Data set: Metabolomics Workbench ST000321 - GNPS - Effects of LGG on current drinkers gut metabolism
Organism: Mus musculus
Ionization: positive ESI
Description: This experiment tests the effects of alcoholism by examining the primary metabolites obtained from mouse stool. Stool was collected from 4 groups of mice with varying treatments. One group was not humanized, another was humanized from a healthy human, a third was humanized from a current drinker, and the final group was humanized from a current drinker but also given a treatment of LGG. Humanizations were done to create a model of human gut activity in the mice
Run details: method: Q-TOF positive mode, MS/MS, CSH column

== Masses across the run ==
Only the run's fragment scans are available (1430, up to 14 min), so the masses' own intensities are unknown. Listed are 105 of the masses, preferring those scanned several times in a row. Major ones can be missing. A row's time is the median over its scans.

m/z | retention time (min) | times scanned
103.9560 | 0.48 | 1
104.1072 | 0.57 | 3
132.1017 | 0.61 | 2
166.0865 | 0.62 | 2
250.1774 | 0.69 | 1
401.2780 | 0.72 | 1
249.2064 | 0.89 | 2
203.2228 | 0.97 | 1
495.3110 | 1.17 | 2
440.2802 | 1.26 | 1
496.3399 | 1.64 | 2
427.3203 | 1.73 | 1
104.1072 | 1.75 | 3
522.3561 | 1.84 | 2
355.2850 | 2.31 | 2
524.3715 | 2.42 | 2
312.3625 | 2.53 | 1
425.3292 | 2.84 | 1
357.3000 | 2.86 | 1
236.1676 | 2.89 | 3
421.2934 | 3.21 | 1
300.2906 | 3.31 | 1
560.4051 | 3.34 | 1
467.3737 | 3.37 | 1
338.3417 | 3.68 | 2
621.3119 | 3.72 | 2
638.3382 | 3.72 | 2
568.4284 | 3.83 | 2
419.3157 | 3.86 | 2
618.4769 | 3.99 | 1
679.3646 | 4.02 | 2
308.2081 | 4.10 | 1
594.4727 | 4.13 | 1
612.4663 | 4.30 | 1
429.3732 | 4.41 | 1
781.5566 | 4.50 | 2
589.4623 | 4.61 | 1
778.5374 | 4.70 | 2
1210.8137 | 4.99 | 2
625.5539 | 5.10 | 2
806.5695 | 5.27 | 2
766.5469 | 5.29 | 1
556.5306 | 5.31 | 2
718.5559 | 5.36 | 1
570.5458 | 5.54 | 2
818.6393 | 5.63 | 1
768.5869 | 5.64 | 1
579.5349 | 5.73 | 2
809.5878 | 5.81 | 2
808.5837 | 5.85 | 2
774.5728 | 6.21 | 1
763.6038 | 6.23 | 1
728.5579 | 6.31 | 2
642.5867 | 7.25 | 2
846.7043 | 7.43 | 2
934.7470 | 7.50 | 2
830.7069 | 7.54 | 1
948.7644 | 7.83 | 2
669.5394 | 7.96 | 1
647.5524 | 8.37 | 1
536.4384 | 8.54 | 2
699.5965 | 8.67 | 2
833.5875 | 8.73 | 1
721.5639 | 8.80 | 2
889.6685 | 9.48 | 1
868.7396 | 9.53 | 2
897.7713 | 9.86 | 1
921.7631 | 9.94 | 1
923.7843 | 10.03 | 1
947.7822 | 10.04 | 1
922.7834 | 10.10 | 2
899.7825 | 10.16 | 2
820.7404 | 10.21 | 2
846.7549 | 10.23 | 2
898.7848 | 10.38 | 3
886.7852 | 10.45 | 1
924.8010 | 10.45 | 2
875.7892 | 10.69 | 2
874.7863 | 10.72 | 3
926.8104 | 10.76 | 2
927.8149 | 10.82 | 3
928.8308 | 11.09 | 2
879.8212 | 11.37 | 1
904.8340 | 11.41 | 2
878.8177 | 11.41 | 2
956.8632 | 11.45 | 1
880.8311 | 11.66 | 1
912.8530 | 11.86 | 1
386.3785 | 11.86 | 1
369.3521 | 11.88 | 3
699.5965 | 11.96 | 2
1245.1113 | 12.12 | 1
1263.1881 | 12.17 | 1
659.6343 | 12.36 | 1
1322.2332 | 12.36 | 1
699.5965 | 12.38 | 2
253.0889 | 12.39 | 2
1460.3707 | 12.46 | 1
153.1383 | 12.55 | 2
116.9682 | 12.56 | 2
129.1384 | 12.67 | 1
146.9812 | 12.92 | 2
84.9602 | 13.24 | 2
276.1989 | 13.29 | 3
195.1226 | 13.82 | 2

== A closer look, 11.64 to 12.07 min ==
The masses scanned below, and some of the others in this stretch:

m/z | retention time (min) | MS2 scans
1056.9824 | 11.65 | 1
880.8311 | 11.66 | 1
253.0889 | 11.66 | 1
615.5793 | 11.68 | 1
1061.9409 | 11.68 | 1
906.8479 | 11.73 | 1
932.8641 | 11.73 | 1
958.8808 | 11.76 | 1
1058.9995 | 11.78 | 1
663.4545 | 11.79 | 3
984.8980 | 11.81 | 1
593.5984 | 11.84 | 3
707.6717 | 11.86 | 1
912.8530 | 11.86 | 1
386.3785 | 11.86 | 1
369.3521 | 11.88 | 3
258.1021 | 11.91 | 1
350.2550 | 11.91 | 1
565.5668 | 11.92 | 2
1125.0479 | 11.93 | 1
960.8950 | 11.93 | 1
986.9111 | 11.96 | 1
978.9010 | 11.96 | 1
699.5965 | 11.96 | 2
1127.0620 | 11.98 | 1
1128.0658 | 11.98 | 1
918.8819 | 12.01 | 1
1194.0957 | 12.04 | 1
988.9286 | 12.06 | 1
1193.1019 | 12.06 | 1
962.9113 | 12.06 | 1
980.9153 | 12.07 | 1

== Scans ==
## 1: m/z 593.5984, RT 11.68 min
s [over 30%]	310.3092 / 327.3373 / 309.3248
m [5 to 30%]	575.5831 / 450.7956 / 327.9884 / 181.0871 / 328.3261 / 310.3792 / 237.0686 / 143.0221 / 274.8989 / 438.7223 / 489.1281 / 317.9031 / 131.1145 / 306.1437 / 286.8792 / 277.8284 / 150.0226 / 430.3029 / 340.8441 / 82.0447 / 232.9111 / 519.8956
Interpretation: Mass differences fit H2O to 575.5831. Likely CCCCCCCCCCCCCCCCCC(=O)NCCNC(=O)CCCCCCCCCCCCCCCCC or a close isomer (C38H76N2O2, [M+H]+). A better scan would help confirm this.

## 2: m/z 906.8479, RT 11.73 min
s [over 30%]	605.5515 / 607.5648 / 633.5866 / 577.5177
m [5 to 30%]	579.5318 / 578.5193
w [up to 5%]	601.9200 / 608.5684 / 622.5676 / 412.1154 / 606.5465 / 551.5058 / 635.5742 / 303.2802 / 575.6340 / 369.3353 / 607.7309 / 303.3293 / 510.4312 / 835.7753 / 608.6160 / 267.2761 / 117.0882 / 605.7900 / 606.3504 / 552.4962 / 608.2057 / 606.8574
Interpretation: Peaks explained: 607.5648 C39H75O4+, 579.5318 C37H71O4+, 577.5177 C37H69O4+. Level 3: TG 54:1 | C57H108O6 | [M+NH4]+.

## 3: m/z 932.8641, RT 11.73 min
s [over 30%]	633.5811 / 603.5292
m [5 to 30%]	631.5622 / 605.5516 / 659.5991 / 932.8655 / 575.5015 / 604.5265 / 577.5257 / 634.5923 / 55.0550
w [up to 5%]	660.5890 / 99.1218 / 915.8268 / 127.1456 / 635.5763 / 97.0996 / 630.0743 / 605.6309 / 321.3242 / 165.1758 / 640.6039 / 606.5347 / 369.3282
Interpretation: triacylglycerol; TG 56:2; C59H110O6; [M+NH4]+. Sum composition; the individual chains are not resolved.

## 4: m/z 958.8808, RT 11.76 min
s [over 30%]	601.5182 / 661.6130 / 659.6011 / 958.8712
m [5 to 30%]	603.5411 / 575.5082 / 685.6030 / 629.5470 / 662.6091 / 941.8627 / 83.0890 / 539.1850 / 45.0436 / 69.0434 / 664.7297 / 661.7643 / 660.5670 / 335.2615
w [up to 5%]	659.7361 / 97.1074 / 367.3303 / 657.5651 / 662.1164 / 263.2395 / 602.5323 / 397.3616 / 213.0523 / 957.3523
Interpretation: Ion formula C61H116NO6+; adduct and structure open.

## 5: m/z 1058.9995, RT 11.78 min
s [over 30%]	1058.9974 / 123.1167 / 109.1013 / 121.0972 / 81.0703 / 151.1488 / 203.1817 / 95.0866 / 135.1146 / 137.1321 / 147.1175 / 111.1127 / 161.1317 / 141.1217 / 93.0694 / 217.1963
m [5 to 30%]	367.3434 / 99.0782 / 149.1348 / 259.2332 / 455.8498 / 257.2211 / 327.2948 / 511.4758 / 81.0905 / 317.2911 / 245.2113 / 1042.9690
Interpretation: Fragments with one fitting formula: 161.1317 C12H17+, 137.1321 C10H17+, 123.1167 C9H15+, 121.0972 C4H13N2O2+, 109.1013 C8H13+. No confident formula. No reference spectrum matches.

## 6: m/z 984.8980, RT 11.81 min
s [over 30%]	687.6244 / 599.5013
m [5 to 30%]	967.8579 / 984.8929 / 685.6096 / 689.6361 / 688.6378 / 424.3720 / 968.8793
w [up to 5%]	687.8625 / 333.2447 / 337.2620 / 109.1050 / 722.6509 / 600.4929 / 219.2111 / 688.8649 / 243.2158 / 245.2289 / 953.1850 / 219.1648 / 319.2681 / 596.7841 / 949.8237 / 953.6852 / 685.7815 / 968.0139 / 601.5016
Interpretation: Peaks explained: 687.6244 C45H83O4+, 685.6096 C45H81O4+, 599.5013 C39H67O4+. Level 3: TG 60:4 | C63H114O6 | [M+NH4]+.

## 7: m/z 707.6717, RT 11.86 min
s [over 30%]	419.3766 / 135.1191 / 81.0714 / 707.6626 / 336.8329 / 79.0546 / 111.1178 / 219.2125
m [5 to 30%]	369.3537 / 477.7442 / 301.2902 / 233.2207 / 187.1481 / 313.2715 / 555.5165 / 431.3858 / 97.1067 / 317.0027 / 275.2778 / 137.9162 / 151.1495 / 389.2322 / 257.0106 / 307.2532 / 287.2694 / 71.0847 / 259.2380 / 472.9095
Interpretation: Best ion formula, uncertain: C49H87O2+. Much of the strong signal is not assigned to this ion.

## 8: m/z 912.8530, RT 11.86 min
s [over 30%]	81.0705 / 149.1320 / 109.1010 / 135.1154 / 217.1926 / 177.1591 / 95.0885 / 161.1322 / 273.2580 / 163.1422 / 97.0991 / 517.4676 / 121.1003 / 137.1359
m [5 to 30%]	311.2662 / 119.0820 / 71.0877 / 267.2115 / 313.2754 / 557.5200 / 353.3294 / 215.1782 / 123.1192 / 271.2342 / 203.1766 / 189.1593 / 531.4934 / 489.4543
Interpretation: Fragments with one fitting formula: 161.1322 C12H17+, 149.1320 C11H17+, 121.1003 C9H13+, 109.1010 C8H13+. No confident formula. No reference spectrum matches.

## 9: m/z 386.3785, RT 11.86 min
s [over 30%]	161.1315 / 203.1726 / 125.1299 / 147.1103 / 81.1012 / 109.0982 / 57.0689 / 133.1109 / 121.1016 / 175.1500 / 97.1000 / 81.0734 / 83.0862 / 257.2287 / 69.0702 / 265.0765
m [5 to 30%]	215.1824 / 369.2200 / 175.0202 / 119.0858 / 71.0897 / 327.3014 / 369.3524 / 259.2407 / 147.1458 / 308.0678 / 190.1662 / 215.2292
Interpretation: Ion formula C27H48N+; adduct and structure open. Much of the strong signal is not assigned to this ion.

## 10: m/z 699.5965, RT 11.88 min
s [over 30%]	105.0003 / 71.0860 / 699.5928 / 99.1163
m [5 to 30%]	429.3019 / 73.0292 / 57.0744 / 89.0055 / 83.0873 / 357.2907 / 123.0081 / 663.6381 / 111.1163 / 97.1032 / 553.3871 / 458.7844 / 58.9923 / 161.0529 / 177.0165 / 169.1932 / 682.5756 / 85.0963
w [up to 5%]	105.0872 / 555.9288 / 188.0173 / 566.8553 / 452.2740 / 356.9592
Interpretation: Fragments with one fitting formula: 111.1163 C8H15+, 99.1163 C7H15+. No confident formula. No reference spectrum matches.

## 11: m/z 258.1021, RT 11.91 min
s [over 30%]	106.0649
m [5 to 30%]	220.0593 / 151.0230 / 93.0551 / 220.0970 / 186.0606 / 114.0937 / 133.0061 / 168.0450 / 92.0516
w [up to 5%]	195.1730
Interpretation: Fragments with one fitting formula: 106.0649 C7H8N+. No confident formula. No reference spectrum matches.

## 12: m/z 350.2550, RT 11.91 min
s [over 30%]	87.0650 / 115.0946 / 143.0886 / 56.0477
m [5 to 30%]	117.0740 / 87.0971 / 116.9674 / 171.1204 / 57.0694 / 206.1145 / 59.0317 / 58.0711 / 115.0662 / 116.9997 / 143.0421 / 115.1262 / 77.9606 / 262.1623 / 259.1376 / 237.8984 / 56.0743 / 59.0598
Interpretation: Fragments with one fitting formula: 59.0598 C2H7N2+, 57.0694 C4H9+. No confident formula. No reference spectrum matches.

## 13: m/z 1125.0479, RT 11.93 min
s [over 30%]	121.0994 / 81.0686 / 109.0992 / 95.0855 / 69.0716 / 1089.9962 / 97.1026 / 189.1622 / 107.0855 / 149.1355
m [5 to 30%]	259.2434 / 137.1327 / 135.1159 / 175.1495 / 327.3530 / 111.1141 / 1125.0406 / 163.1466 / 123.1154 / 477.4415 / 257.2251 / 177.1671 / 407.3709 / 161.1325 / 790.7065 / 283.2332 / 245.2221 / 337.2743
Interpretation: Fragments with one fitting formula: 135.1159 C10H15+, 107.0855 C8H11+, 95.0855 C7H11+. No confident formula. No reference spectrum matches.

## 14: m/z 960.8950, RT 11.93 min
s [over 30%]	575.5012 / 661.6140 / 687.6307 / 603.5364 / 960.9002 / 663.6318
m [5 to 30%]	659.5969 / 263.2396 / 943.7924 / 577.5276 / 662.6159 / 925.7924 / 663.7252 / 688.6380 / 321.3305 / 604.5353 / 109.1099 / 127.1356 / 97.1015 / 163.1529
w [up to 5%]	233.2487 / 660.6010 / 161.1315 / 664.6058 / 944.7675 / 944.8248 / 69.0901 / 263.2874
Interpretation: Peaks explained: 659.5969 C43H79O4+, 575.5012 C37H67O4+. [M+NH4]+ of C61H114O6. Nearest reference: TG 58:2; the fit is partial.

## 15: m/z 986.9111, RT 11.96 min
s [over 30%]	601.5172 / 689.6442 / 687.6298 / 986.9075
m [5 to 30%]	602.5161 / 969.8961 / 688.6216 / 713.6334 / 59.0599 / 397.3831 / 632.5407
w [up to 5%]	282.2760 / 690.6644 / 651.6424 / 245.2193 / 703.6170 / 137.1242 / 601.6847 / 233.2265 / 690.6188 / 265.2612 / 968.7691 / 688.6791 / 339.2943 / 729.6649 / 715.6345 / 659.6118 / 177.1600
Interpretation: triacylglycerol; TG 60:3; C63H116O6; [M+NH4]+.

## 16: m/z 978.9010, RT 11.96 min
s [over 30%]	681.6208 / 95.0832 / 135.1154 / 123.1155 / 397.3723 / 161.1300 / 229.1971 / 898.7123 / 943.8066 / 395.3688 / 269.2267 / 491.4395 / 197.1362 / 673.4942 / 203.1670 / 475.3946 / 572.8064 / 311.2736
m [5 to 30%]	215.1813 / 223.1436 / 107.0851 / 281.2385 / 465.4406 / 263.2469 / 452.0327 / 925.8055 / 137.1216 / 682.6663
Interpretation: Fragments with one fitting formula: 107.0851 C8H11+. No confident formula. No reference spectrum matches.

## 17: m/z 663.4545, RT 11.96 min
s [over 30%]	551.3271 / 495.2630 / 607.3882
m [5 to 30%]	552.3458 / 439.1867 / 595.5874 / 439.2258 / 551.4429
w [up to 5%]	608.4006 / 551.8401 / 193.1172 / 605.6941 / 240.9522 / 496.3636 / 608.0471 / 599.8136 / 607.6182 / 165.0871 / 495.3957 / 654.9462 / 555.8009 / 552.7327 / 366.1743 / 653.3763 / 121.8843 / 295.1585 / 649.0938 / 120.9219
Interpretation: Tris(2,4-di-tert-butylphenyl)phosphate, CC(C)(C)c1ccc(OP(=O)(Oc2ccc(C(C)(C)C)cc2C(C)(C)C)Oc2ccc(C(C)(C)C)cc2C(C)(C)C)c(C(C)(C)C)c1 or a close isomer (C42H63O4P, [M+H]+).
Structure candidates for C42H63O4P [M+H]+, most likely first: Tris(2,4-di-tert-butylphenyl)phosphate, CC(C)(C)c1ccc(OP(=O)(Oc2ccc(C(C)(C)C)cc2C(C)(C)C)Oc2ccc(C(C)(C)C)cc2C(C)(C)C)c(C(C)(C)C)c1 (0.45) | something else (0.55)

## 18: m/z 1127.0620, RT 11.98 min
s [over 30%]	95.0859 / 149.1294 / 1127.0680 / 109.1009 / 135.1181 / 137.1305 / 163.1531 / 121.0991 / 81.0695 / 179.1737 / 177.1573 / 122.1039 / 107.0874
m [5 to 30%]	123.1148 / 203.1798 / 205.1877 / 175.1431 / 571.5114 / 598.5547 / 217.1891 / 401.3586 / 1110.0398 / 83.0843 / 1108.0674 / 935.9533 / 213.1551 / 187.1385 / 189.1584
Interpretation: Fragments with one fitting formula: 109.1009 C8H13+, 81.0695 C6H9+. No confident formula. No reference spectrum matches.

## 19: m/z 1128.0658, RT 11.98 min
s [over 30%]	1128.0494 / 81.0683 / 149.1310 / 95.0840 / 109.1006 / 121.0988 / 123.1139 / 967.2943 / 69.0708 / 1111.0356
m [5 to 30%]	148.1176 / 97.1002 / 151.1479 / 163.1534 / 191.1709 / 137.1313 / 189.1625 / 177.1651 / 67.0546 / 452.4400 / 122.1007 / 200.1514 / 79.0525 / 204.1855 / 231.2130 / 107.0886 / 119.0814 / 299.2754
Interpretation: Mass differences fit NH3 to 1111.0356. Fragments with one fitting formula: 151.1479 C11H19+, 137.1313 C10H17+, 119.0814 C4H11N2O2+, 109.1006 C8H13+, 97.1002 C7H13+. No confident formula. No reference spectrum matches.

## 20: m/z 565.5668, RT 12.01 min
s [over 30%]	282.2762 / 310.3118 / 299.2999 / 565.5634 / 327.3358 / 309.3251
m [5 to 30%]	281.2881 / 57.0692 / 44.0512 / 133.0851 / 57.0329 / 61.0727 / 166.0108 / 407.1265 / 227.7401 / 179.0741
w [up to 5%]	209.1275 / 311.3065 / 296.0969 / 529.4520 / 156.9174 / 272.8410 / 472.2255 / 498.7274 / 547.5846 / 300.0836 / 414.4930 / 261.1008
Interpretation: Best ion formula, uncertain: C36H73N2O2+. The call may need more than this one scan.

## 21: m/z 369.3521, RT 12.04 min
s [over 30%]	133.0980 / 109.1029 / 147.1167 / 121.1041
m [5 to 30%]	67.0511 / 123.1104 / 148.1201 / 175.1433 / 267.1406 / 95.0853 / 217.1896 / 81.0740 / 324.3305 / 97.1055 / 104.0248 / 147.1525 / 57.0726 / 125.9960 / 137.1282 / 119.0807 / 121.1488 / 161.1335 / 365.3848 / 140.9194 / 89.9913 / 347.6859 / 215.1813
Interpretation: Best ion formula, uncertain: C27H45+. Much of the strong signal is not assigned to this ion.

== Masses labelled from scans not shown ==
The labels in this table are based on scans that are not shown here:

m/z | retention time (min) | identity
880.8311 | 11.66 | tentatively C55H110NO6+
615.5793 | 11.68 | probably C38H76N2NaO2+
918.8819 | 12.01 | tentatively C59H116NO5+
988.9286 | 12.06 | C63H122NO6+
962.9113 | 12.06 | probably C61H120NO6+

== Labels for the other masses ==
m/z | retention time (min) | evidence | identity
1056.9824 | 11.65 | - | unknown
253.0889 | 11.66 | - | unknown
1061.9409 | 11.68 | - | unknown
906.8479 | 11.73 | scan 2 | TG 54:1, C57H108O6 [M+NH4]+
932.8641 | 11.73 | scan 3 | TG 56:2, C59H110O6 [M+NH4]+
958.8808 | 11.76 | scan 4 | C61H116NO6+
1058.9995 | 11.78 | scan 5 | unknown
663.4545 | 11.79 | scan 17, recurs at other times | Tris(2,4-di-tert-butylphenyl)phosphate or an isomer, C42H63O4P [M+H]+, usually a lab contaminant (perhaps background, or a peak's tail)
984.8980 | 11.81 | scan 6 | TG 60:4, C63H114O6 [M+NH4]+
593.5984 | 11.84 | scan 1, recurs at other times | likely CCCCCCCCCCCCCCCCCC(=O)NCCNC(=O)CCCCCCCCCCCCCCCCC or an isomer, C38H76N2O2 [M+H]+, usually a lab contaminant (perhaps background, or a peak's tail)
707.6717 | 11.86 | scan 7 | tentatively C49H87O2+ (the spectrum may be mixed)
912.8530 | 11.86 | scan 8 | unknown
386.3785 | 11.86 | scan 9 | probably C27H48N+ (the spectrum may be mixed)
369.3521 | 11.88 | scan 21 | tentatively C27H45+ (the spectrum may be mixed)
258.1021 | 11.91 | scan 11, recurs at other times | unknown (perhaps background, or a peak's tail)
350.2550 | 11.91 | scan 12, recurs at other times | unknown (perhaps background, or a peak's tail)
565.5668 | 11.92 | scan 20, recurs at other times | tentatively C36H73N2O2+ (perhaps background, or a peak's tail)
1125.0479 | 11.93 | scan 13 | unknown
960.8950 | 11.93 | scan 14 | tentatively TG 58:2 or an isomer, C61H114O6 [M+NH4]+
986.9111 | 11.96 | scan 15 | TG 60:3, C63H116O6 [M+NH4]+
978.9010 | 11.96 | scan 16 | unknown
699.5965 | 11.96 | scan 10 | unknown
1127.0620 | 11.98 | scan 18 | unknown
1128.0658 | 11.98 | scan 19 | unknown
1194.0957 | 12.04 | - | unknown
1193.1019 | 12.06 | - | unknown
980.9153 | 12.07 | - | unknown